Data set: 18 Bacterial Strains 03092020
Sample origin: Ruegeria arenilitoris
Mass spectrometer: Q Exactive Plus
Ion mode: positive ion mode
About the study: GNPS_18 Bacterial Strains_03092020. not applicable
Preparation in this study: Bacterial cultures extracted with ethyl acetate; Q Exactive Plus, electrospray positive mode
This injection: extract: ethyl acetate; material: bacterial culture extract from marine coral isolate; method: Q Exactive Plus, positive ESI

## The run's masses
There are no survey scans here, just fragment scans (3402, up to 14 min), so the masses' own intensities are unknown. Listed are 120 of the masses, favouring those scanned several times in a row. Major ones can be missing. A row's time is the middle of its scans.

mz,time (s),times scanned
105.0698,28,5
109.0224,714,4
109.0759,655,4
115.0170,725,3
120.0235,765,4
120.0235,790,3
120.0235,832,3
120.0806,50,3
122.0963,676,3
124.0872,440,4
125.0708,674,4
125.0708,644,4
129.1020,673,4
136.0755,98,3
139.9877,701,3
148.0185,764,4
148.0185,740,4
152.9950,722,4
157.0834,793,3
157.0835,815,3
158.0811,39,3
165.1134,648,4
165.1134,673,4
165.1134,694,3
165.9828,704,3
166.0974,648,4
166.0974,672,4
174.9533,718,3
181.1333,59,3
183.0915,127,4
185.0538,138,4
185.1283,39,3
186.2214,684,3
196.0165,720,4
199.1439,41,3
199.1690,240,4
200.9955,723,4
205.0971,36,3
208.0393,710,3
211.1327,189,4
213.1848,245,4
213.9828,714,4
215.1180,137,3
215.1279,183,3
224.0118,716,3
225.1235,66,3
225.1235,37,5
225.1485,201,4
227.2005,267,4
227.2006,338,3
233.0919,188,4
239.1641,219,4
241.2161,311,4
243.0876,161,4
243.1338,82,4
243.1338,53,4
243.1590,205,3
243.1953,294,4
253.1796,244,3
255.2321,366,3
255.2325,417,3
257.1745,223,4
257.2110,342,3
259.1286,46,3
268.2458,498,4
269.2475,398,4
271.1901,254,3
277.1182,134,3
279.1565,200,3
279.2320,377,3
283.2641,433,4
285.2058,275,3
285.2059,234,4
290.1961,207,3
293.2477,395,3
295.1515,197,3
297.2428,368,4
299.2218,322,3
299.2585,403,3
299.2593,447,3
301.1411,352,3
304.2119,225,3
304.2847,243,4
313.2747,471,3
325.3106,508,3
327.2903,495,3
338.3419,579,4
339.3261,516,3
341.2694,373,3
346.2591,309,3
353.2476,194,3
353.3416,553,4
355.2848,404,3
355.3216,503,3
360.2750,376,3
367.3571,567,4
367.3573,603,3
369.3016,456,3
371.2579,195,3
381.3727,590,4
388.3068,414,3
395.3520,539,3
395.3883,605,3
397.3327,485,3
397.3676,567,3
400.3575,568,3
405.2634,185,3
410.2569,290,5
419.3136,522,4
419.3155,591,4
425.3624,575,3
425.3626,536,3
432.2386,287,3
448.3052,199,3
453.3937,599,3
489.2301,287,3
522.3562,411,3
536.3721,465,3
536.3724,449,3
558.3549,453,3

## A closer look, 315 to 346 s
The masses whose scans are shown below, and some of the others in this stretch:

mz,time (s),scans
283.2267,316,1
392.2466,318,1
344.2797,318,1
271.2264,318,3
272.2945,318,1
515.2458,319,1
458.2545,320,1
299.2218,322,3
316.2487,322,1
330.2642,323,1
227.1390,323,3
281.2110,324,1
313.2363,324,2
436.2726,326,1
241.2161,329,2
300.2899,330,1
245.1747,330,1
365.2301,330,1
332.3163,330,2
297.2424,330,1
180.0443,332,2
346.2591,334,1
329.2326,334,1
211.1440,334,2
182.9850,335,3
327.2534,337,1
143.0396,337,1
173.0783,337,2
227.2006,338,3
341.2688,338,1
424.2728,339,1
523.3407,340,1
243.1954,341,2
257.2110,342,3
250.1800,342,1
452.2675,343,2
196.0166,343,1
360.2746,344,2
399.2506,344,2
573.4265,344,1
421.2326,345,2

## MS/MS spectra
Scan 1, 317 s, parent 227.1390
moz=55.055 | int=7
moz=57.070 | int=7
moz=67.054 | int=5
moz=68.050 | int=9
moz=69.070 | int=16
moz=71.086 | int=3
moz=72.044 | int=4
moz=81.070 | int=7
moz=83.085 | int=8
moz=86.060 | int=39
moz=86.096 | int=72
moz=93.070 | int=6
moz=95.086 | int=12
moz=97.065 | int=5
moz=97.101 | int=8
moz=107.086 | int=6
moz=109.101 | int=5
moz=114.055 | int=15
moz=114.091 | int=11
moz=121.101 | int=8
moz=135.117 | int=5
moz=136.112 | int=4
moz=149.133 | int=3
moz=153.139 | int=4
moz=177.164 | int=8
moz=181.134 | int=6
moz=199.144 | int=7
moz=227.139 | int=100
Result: [M+H]+ of C11H18N2O3; a weak lead is cyclo(L-Leu-L-4-Hyp), CC(C)CC1NC(=O)C2CC(O)CN2C1=O or something close to it. Confidence 0.52.
Ranked candidates for C11H18N2O3 [M+H]+: 0.11 cyclo(L-Leu-L-4-Hyp), CC(C)CC1NC(=O)C2CC(O)CN2C1=O; 0.06 CC(C)CC1NC(=O)C2C(O)CCN2C1=O; 0.05 CCC(C)C1NC(=O)C2CC(O)CN2C1=O; 0.05 CCC(C)C1NC(=O)C2C(O)CCN2C1=O; 0.73 other
Assigned peaks: 227.139: C11H19N2O3+ (precursor); 199.144: C10H19N2O2+ (CO lost); 181.134: C10H17N2O+ (CH2O2 lost); 153.139: C9H17N2+ (C2H2O3 lost); 136.112: C9H14N+ (C2H5NO3 lost); 135.117: C10H15+ (CH4N2O3 lost); 121.101: C9H13+ (C2H6N2O3 lost); 114.091: C6H12NO+ (C5H7NO2 lost); 114.055: C5H8NO2+ (C6H11NO lost); 109.101: C8H13+ (C3H6N2O3 lost); 107.086: C8H11+ (C3H8N2O3 lost); 97.101: C7H13+ (C4H6N2O3 lost); 97.065: C6H9O+ (C5H10N2O2 lost); 95.086: C7H11+ (C4H8N2O3 lost); 93.070: C7H9+ (C4H10N2O3 lost); 86.096: C5H12N+ (C6H7NO3 lost); 86.060: C4H8NO+ (C7H11NO2 lost); 83.085: C6H11+ (C5H8N2O3 lost); 81.070: C6H9+ (C5H10N2O3 lost); 72.044: C3H6NO+ (C8H13NO2 lost); 71.086: C5H11+ (C6H8N2O3 lost); 69.070: C5H9+ (C6H10N2O3 lost); 68.050: C4H6N+ (C7H13NO3 lost); 67.054: C5H7+ (C6H12N2O3 lost); 57.070: C4H9+ (C7H10N2O3 lost); 55.055: C4H7+ (C7H12N2O3 lost)

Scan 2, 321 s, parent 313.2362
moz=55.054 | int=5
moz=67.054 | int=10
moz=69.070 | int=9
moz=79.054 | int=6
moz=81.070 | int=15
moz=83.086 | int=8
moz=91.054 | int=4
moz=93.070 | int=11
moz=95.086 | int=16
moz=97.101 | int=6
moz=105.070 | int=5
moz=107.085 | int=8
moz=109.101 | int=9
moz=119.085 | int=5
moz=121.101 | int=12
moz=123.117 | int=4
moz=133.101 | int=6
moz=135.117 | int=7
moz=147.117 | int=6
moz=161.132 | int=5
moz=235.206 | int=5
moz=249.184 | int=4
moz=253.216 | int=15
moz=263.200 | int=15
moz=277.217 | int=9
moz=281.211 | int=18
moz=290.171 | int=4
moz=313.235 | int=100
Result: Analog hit: Acaranoic acid | CCCCCCCCCCC1CC(C(=O)O)C(C)C(=O)O1 | [M+CH3OH+H]+ | delta -18.0106 | -H2O. Ion formula C18H33O4+. The formula is firmer than the structure.
Assigned peaks: 313.235: C18H33O4+ (precursor); 281.211: C17H29O3+ (CH4O lost); 277.217: C18H29O2+ (2 H2O lost); 263.200: C17H27O2+; 235.206: C16H27O+ (C2H6O3 lost); 161.132: C12H17+; 147.117: C11H15+; 135.117: C10H15+ (C8H18O4 lost); 133.101: C10H13+; 123.117: C9H15+ (C9H18O4 lost); 121.101: C9H13+ (C9H20O4 lost); 119.085: C9H11+; 109.101: C8H13+; 107.085: C8H11+; 105.070: C8H9+; 97.101: C7H13+; 95.086: C7H11+; 93.070: C7H9+; 91.054: C7H7+; 83.086: C6H11+; 81.070: C6H9+; 79.054: C6H7+; 69.070: C5H9+; 67.054: C5H7+; 55.054: C4H7+

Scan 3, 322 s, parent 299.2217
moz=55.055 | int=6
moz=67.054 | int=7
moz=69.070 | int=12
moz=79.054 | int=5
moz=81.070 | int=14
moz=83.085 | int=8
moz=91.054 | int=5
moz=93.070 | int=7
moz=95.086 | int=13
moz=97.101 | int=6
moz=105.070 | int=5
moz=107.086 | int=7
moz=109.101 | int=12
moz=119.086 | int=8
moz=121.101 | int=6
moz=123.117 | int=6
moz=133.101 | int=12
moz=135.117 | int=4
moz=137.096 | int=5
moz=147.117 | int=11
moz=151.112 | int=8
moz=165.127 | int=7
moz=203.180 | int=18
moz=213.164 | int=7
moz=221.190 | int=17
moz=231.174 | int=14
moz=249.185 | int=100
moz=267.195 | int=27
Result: Tentatively the lipid FA 16:2;O2 methyl ester (C17H30O4, [M+H]+). Confidence 0.55.
Assigned peaks: 267.195: C16H27O3+ (CH4O lost); 249.185: C16H25O2+; 231.174: C16H23O+; 221.190: C15H25O+ (C2H6O3 lost); 213.164: C16H21+; 203.180: C15H23+; 165.127: C11H17O+ (C6H14O3 lost); 151.112: C10H15O+ (C7H16O3 lost); 147.117: C11H15+; 137.096: C9H13O+ (C8H18O3 lost); 135.117: C10H15+ (C7H16O4 lost); 133.101: C10H13+; 123.117: C9H15+ (C8H16O4 lost); 121.101: C9H13+ (C8H18O4 lost); 119.086: C9H11+; 109.101: C8H13+ (C9H18O4 lost); 107.086: C8H11+ (C9H20O4 lost); 105.070: C8H9+; 97.101: C7H13+; 95.086: C7H11+; 93.070: C7H9+; 91.054: C7H7+; 83.085: C6H11+; 81.070: C6H9+; 79.054: C6H7+; 69.070: C5H9+; 67.054: C5H7+; 55.055: C4H7+

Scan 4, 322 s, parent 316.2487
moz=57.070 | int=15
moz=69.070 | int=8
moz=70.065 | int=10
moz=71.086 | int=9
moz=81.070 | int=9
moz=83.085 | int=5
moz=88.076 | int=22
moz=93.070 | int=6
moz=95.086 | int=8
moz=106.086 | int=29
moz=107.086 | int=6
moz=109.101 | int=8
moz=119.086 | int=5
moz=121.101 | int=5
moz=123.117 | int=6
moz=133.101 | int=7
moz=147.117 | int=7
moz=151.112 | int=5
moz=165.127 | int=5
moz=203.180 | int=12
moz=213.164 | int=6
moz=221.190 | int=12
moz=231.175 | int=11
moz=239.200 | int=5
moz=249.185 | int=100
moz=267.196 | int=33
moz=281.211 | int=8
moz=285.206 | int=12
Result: Comes out with scan 3, and together they fit one molecule, C17H30O4, as [M+H]+ there and [M+NH4]+ here. So this ion is probably C17H34NO4+.
Assigned peaks: 285.206: C16H29O4+ (CH5N lost); 281.211: C17H29O3+ (H2O + NH3 lost); 267.196: C16H27O3+; 249.185: C16H25O2+; 239.200: C15H27O2+ (C2H7NO2 lost); 231.175: C16H23O+; 221.190: C15H25O+; 213.164: C16H21+; 203.180: C15H23+; 165.127: C11H17O+; 151.112: C10H15O+; 147.117: C11H15+; 133.101: C10H13+; 123.117: C9H15+ (C8H19NO4 lost); 121.101: C9H13+; 119.086: C9H11+; 109.101: C8H13+; 107.086: C8H11+; 95.086: C7H11+; 93.070: C7H9+; 83.085: C6H11+; 81.070: C6H9+; 71.086: C5H11+; 69.070: C5H9+; 57.070: C4H9+

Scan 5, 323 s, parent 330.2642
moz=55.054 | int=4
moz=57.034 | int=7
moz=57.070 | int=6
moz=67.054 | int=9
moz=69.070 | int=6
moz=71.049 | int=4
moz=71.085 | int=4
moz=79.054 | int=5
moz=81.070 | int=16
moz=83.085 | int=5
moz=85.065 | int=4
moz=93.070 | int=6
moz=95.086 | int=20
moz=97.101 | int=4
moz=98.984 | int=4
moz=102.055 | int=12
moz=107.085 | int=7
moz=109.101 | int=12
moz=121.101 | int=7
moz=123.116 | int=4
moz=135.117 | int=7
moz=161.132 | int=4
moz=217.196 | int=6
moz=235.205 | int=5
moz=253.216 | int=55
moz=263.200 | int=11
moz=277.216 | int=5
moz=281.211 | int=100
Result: The ion is C18H36NO4+. Confidence 1.00.
Assigned peaks: 281.211: C17H29O3+; 277.216: C18H29O2+ (2 H2O + NH3 lost); 263.200: C17H27O2+; 253.216: C16H29O2+ (C2H7NO2 lost); 235.205: C16H27O+; 217.196: C16H25+; 135.117: C10H15+; 123.116: C9H15+; 121.101: C9H13+; 109.101: C8H13+; 107.085: C8H11+; 95.086: C7H11+; 93.070: C7H9+; 85.065: C5H9O+; 83.085: C6H11+; 81.070: C6H9+; 79.054: C6H7+; 69.070: C5H9+; 67.054: C5H7+; 57.070: C4H9+; 57.034: C3H5O+

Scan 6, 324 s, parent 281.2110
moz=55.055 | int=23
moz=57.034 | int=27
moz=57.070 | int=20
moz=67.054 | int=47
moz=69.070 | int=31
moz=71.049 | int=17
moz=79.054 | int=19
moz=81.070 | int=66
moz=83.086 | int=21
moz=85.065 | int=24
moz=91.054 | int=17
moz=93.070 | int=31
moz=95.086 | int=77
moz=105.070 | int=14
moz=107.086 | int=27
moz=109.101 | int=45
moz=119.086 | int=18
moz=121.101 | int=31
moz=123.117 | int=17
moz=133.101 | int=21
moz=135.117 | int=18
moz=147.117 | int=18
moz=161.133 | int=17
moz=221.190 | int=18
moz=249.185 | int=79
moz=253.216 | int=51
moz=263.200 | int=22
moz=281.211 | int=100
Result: Elutes with scan 3, and together they fit one molecule, C17H30O4, as [M+H]+ there and [M+H-H2O]+ here. The ion is then C17H29O3+.
Assigned peaks: 281.211: C17H29O3+ (precursor); 263.200: C17H27O2+ (H2O lost); 253.216: C16H29O2+ (CO lost); 249.185: C16H25O2+ (CH4O lost); 221.190: C15H25O+ (C2H4O2 lost); 161.133: C12H17+ (C5H12O3 lost); 147.117: C11H15+ (C6H14O3 lost); 135.117: C10H15+ (C7H14O3 lost); 133.101: C10H13+ (C7H16O3 lost); 123.117: C9H15+ (C8H14O3 lost); 121.101: C9H13+ (C8H16O3 lost); 119.086: C9H11+ (C8H18O3 lost); 109.101: C8H13+ (C9H16O3 lost); 107.086: C8H11+ (C9H18O3 lost); 105.070: C8H9+ (C9H20O3 lost); 95.086: C7H11+ (C10H18O3 lost); 93.070: C7H9+ (C10H20O3 lost); 91.054: C7H7+ (C10H22O3 lost); 85.065: C5H9O+ (C12H20O2 lost); 83.086: C6H11+ (C11H18O3 lost); 81.070: C6H9+; 79.054: C6H7+; 71.049: C4H7O+; 69.070: C5H9+; 67.054: C5H7+; 57.070: C4H9+; 57.034: C3H5O+; 55.055: C4H7+

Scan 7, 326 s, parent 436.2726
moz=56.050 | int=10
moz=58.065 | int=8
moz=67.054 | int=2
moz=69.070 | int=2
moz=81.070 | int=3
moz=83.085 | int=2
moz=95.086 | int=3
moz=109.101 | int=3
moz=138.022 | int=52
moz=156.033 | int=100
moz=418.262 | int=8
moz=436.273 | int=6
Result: Ion formula probably C21H42NO6S+. Confidence 0.60.
Assigned peaks: 436.273: C21H42NO6S+ (precursor); 418.262: C21H40NO5S+ (H2O lost); 156.033: C3H10NO4S+; 138.022: C3H8NO3S+; 58.065: C3H8N+; 56.050: C3H6N+

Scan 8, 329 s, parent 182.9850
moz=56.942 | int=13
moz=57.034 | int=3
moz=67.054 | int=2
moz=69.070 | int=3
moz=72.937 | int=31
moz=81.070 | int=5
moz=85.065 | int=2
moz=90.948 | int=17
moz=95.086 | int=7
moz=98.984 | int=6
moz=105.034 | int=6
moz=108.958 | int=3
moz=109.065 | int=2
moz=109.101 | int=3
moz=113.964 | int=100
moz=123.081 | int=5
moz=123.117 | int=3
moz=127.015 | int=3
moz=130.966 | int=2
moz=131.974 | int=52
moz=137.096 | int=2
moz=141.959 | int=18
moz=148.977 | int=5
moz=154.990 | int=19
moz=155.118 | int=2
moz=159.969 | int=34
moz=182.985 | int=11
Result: Reads as inorganic or metal-containing ion. This scan alone may not settle the call. Confidence 0.77.

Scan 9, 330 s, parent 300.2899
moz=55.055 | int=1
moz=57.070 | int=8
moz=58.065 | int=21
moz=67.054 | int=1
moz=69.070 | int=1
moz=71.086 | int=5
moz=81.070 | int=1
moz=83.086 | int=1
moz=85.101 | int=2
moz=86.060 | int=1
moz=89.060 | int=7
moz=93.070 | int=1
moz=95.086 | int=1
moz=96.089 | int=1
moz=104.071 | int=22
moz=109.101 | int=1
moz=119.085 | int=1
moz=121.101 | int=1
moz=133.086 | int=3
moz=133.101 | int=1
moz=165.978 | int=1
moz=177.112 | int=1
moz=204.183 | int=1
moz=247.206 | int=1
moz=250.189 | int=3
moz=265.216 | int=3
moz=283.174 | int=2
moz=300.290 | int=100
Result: The ion is C18H38NO2+. Confidence 1.00.
Assigned peaks: 300.290: C18H38NO2+ (precursor); 133.101: C10H13+; 109.101: C8H13+; 104.071: C4H10NO2+ (C14H28 lost); 95.086: C7H11+; 85.101: C6H13+; 81.070: C6H9+; 71.086: C5H11+; 69.070: C5H9+; 67.054: C5H7+; 58.065: C3H8N+; 57.070: C4H9+

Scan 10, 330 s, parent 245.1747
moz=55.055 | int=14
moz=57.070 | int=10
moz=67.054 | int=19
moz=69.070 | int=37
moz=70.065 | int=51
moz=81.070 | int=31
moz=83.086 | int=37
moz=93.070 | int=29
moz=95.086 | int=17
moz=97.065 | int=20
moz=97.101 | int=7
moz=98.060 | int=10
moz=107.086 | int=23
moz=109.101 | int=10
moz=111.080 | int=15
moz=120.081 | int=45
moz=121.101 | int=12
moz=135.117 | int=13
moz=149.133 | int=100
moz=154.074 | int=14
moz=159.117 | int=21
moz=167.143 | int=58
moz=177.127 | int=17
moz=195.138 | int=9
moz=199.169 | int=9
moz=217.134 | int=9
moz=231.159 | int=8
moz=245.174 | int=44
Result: Small ions: 167.143 C11H19O+, 120.081 C8H10N+, 109.101 C8H13+, 97.101 C7H13+, 97.065 C6H9O+, 95.086 C7H11+, 83.086 C6H11+, 81.070 C6H9+, 70.065 C4H8N+, 69.070 C5H9+, 67.054 C5H7+, 57.070 C4H9+, 55.055 C4H7+. Often a marker: 120.081 (phenylalanine immonium), 70.065 (proline immonium); isomers are possible.

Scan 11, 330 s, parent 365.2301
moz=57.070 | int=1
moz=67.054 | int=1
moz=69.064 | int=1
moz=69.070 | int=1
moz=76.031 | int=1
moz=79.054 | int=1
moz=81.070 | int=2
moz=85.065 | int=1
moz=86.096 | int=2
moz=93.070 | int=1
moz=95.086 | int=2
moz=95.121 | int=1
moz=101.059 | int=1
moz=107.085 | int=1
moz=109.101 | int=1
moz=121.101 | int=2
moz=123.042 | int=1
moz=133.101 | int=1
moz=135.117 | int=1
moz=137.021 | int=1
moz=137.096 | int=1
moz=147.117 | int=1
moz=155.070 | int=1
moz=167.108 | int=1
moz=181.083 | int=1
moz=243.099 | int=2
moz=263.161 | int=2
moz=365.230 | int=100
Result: Small ions: 147.117 C11H15+, 135.117 C10H15+, 133.101 C10H13+, 121.101 C9H13+, 109.101 C8H13+, 107.085 C8H11+, 95.086 C7H11+, 93.070 C7H9+, 86.096 C5H12N+, 85.065 C5H9O+, 81.070 C6H9+, 79.054 C6H7+, 69.070 C5H9+, 67.054 C5H7+, 57.070 C4H9+. Often a marker: 86.096 (leucine or isoleucine immonium); isomers are possible.

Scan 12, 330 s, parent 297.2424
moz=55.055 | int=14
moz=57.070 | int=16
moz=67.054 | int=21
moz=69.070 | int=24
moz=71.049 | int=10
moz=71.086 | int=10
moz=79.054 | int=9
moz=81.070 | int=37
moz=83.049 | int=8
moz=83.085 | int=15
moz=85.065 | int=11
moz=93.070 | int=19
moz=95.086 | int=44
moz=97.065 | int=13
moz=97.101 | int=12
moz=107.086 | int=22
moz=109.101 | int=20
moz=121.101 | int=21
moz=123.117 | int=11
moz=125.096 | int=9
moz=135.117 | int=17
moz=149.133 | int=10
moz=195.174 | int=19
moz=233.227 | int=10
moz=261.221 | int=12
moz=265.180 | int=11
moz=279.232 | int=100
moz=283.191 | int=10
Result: The ion is C18H33O3+. Confidence 1.00.
Assigned peaks: 279.232: C18H31O2+ (H2O lost); 261.221: C18H29O+ (2 H2O lost); 233.227: C17H29+ (CH2O2 + H2O lost); 195.174: C13H23O+ (C5H10O2 lost); 149.133: C11H17+ (C7H16O3 lost); 135.117: C10H15+ (C8H18O3 lost); 125.096: C8H13O+ (C10H20O2 lost); 123.117: C9H15+ (C9H18O3 lost); 121.101: C9H13+ (C9H20O3 lost); 109.101: C8H13+ (C10H20O3 lost); 107.086: C8H11+ (C10H22O3 lost); 97.101: C7H13+; 97.065: C6H9O+; 95.086: C7H11+; 93.070: C7H9+; 85.065: C5H9O+; 83.085: C6H11+; 83.049: C5H7O+; 81.070: C6H9+; 79.054: C6H7+; 71.086: C5H11+; 71.049: C4H7O+; 69.070: C5H9+; 67.054: C5H7+; 57.070: C4H9+; 55.055: C4H7+

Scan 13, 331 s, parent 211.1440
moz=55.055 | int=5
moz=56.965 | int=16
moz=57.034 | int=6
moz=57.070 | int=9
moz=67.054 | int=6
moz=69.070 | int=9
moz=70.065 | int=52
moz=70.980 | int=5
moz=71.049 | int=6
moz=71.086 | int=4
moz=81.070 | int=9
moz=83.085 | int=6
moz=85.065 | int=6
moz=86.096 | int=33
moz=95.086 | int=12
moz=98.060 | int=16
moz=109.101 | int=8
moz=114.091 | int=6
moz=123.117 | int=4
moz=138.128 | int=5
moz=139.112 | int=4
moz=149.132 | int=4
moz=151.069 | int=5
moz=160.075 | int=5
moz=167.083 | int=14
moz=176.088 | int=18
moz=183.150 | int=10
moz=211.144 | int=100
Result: [M+H]+ of C11H18N2O2; a weak lead is Cyclo(proline-leucine), CC(C)CC1NC(=O)C2CCCN2C1=O or something close to it. Confidence 0.69.
Assigned peaks: 211.144: C11H19N2O2+ (precursor); 183.150: C10H19N2O+ (CO lost); 139.112: C9H15O+ (C2H4N2O lost); 138.128: C9H16N+ (C2H3NO2 lost); 123.117: C9H15+ (C2H4N2O2 lost); 114.091: C6H12NO+ (C5H7NO lost); 109.101: C8H13+ (C3H6N2O2 lost); 98.060: C5H8NO+ (C6H11NO lost); 95.086: C7H11+ (C4H8N2O2 lost); 86.096: C5H12N+ (C6H7NO2 lost); 85.065: C5H9O+ (C6H10N2O lost); 83.085: C6H11+ (C5H8N2O2 lost); 81.070: C6H9+ (C5H10N2O2 lost); 71.086: C5H11+ (C6H8N2O2 lost); 71.049: C4H7O+ (C7H12N2O lost); 70.065: C4H8N+ (C7H11NO2 lost); 69.070: C5H9+ (C6H10N2O2 lost); 67.054: C5H7+ (C6H12N2O2 lost); 57.070: C4H9+ (C7H10N2O2 lost); 57.034: C3H5O+ (C8H14N2O lost); 55.055: C4H7+ (C7H12N2O2 lost)

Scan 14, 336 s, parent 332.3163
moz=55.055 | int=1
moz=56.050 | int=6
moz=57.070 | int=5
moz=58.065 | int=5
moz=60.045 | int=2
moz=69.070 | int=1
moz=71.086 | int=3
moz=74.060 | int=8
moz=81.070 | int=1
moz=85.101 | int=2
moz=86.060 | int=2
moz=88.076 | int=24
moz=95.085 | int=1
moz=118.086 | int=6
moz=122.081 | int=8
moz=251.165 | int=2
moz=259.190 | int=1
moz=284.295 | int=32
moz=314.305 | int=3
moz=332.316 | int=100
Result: The ion is C19H42NO3+. Confidence 0.97.
Assigned peaks: 332.316: C19H42NO3+ (precursor); 314.305: C19H40NO2+ (H2O lost); 284.295: C18H38NO+ (CH4O2 lost); 122.081: C4H12NO3+; 118.086: C5H12NO2+; 88.076: C4H10NO+; 86.060: C4H8NO+; 85.101: C6H13+; 74.060: C3H8NO+; 71.086: C5H11+; 60.045: C2H6NO+; 58.065: C3H8N+; 57.070: C4H9+; 56.050: C3H6N+

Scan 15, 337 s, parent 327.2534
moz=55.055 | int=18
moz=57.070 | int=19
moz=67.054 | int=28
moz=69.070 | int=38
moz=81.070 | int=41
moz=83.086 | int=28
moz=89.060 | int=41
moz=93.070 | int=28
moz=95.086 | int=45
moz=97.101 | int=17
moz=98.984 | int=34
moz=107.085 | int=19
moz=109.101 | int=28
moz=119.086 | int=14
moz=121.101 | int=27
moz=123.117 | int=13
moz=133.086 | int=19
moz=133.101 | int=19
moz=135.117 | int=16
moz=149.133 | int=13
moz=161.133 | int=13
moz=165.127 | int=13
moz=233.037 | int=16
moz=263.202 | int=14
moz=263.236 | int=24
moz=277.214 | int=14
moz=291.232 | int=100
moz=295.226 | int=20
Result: The ion is C19H35O4+. Confidence 1.00.
Assigned peaks: 295.226: C18H31O3+ (CH4O lost); 291.232: C19H31O2+ (2 H2O lost); 263.236: C18H31O+ (CH2O2 + H2O lost); 263.202: C17H27O2+; 165.127: C11H17O+ (C8H18O3 lost); 161.133: C12H17+; 149.133: C11H17+ (C8H18O4 lost); 135.117: C10H15+ (C9H20O4 lost); 133.101: C10H13+; 123.117: C9H15+; 121.101: C9H13+; 119.086: C9H11+; 109.101: C8H13+; 107.085: C8H11+; 97.101: C7H13+; 95.086: C7H11+; 93.070: C7H9+; 83.086: C6H11+; 81.070: C6H9+; 69.070: C5H9+; 67.054: C5H7+; 57.070: C4H9+; 55.055: C4H7+

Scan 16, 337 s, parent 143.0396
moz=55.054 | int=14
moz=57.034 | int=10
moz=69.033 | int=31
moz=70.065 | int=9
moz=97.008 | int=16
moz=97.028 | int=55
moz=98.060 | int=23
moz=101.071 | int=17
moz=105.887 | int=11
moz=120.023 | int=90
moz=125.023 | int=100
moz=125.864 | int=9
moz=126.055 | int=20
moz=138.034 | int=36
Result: Small ions: 70.065 C4H8N+.

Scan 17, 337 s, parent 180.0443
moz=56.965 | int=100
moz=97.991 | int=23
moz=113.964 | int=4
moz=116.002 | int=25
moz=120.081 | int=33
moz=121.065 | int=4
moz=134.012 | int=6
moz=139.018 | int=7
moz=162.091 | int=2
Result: Probably not a sample metabolite as such: calcium adduct ion, CaC6H10N3O+. Confidence 0.77.

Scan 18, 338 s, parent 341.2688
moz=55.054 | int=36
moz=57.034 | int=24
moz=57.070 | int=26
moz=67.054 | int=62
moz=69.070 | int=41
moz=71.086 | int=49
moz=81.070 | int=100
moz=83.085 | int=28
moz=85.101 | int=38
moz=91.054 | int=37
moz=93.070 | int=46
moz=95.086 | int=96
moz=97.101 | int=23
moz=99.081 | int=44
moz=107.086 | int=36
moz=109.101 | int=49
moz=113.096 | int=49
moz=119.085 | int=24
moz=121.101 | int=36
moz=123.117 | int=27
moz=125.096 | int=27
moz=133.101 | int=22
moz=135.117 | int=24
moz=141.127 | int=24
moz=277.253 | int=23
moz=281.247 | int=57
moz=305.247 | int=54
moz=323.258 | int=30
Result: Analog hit: FA 18:2;O | [M+H]+ | delta +44.0262 | +C2H4O. So [M+H]+ of C20H36O4. The link is tentative.
Assigned peaks: 323.258: C20H35O3+ (H2O lost); 305.247: C20H33O2+ (2 H2O lost); 141.127: C9H17O+; 135.117: C10H15+; 133.101: C10H13+; 125.096: C8H13O+; 123.117: C9H15+; 121.101: C9H13+; 119.085: C9H11+; 113.096: C7H13O+; 109.101: C8H13+; 107.086: C8H11+; 99.081: C6H11O+; 97.101: C7H13+; 95.086: C7H11+; 93.070: C7H9+; 91.054: C7H7+; 85.101: C6H13+; 83.085: C6H11+; 81.070: C6H9+; 71.086: C5H11+; 69.070: C5H9+; 67.054: C5H7+; 57.070: C4H9+; 55.054: C4H7+

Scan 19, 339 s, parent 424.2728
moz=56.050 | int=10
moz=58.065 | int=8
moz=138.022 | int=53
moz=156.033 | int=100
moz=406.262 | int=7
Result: Tentative formulas, best first: C20H42NO6S+, score 0.55; C22H39N3O3P+, score 0.19. The first would be C20H41NO6S as [M+H]+. Under C20H42NO6S+: assigned ions: 406.262 C20H40NO5S+, 156.033 C3H10NO4S+, 138.022 C3H8NO3S+, 58.065 C3H8N+, 56.050 C3H6N+.

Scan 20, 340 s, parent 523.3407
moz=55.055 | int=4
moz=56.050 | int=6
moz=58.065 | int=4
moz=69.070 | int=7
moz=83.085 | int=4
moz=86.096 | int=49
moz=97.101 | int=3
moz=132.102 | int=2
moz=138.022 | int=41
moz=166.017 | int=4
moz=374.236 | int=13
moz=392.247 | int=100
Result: Tentative formulas, best first: C25H51N2O7S+, score 0.18. Small ions: 86.096 C5H12N+, 69.070 C5H9+, 56.050 C3H6N+. Often a marker: 86.096 (leucine or isoleucine immonium); isomers are possible.

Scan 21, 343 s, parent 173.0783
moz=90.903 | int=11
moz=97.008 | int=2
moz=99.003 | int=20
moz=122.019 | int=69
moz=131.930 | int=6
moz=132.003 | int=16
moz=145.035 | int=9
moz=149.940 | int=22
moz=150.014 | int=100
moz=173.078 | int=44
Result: Ion formula probably C6H14NaO4+. This spectrum alone may not be enough to confirm it. Much of the strong signal is not assigned to this ion.

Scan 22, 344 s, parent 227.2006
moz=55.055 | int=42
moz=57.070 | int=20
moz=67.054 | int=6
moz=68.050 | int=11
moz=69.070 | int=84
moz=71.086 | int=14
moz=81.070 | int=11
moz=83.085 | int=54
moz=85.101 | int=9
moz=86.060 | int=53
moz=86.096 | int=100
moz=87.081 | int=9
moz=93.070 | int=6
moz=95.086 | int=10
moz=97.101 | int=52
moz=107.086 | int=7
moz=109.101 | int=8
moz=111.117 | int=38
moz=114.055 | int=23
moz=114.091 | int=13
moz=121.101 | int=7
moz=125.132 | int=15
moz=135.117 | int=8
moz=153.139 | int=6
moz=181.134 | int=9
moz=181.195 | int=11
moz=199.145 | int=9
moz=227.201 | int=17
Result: Losses from the precursor: CH2O2 to 181.195. Small ions: 153.139 C9H17N2+, 125.132 C9H17+, 111.117 C8H15+, 109.101 C8H13+, 97.101 C7H13+, 95.086 C7H11+, 87.081 C5H11O+, 85.101 C6H13+, 83.085 C6H11+, 81.070 C6H9+, 71.086 C5H11+, 69.070 C5H9+, 67.054 C5H7+, 57.070 C4H9+, 55.055 C4H7+.

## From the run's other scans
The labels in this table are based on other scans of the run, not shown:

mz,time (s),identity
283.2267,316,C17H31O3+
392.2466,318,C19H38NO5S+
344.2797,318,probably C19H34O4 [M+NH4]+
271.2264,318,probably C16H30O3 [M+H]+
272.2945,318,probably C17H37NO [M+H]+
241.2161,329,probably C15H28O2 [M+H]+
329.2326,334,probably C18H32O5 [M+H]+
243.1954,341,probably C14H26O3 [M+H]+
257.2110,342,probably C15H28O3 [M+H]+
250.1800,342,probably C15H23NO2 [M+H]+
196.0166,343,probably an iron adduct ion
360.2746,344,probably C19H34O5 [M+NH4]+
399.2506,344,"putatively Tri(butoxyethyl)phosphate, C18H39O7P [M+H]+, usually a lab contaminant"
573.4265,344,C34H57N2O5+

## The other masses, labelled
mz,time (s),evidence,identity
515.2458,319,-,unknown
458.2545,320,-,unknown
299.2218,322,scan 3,"tentatively FA 16:2;O2 methyl ester, C17H30O4 [M+H]+"
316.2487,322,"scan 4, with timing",probably [M+NH4]+ of the molecule that gives 299.2218 (tentatively FA 16:2;O2 methyl ester)
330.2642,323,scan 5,C18H36NO4+
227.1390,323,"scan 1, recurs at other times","tentatively cyclo(L-Leu-L-4-Hyp) or an isomer, C11H18N2O3 [M+H]+ (perhaps background, or a peak's tail)"
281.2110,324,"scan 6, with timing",probably [M+H-H2O]+ of the molecule that gives 299.2218 (tentatively FA 16:2;O2 methyl ester)
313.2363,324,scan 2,C18H33O4+
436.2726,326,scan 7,tentatively C21H42NO6S+
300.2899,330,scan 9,C18H38NO2+
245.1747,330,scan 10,unknown
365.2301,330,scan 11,unknown
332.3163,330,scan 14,C19H42NO3+
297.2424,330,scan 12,C18H33O3+
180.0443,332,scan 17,probably a calcium adduct ion
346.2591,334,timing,probably [M+NH4]+ of the molecule that gives 329.2326 (C18H32O5)
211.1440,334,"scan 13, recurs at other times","tentatively Cyclo(proline-leucine) or an isomer, C11H18N2O2 [M+H]+ (perhaps background, or a peak's tail)"
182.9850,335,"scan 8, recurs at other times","probably an inorganic or metal-containing ion (perhaps background, or a peak's tail)"
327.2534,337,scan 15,C19H35O4+
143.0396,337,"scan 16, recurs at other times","unknown (perhaps background, or a peak's tail)"
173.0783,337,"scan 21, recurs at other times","tentatively C6H14NaO4+ (the spectrum may be mixed) (perhaps background, or a peak's tail)"
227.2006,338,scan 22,unknown
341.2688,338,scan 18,probably C20H36O4 [M+H]+
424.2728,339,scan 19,unknown
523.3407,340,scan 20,unknown
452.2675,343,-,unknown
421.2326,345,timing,"probably [M+Na]+ of the molecule that gives 399.2506 (putatively Tri(butoxyethyl)phosphate), usually a lab contaminant"

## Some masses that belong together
- At 322 s, 3 masses probably come from one molecule, tentatively FA 16:2;O2 methyl ester (C17H30O4): 299.2218 [M+H]+, 316.2487 [M+NH4]+ and 281.2110 [M+H-H2O]+.
- At 334 s, 2 masses probably come from one molecule, C18H32O5: 329.2326 [M+H]+ and 346.2591 [M+NH4]+.
- At 344 s, 2 masses probably come from one molecule, putatively Tri(butoxyethyl)phosphate (C18H39O7P), usually a lab contaminant: 399.2506 [M+H]+ and 421.2326 [M+Na]+.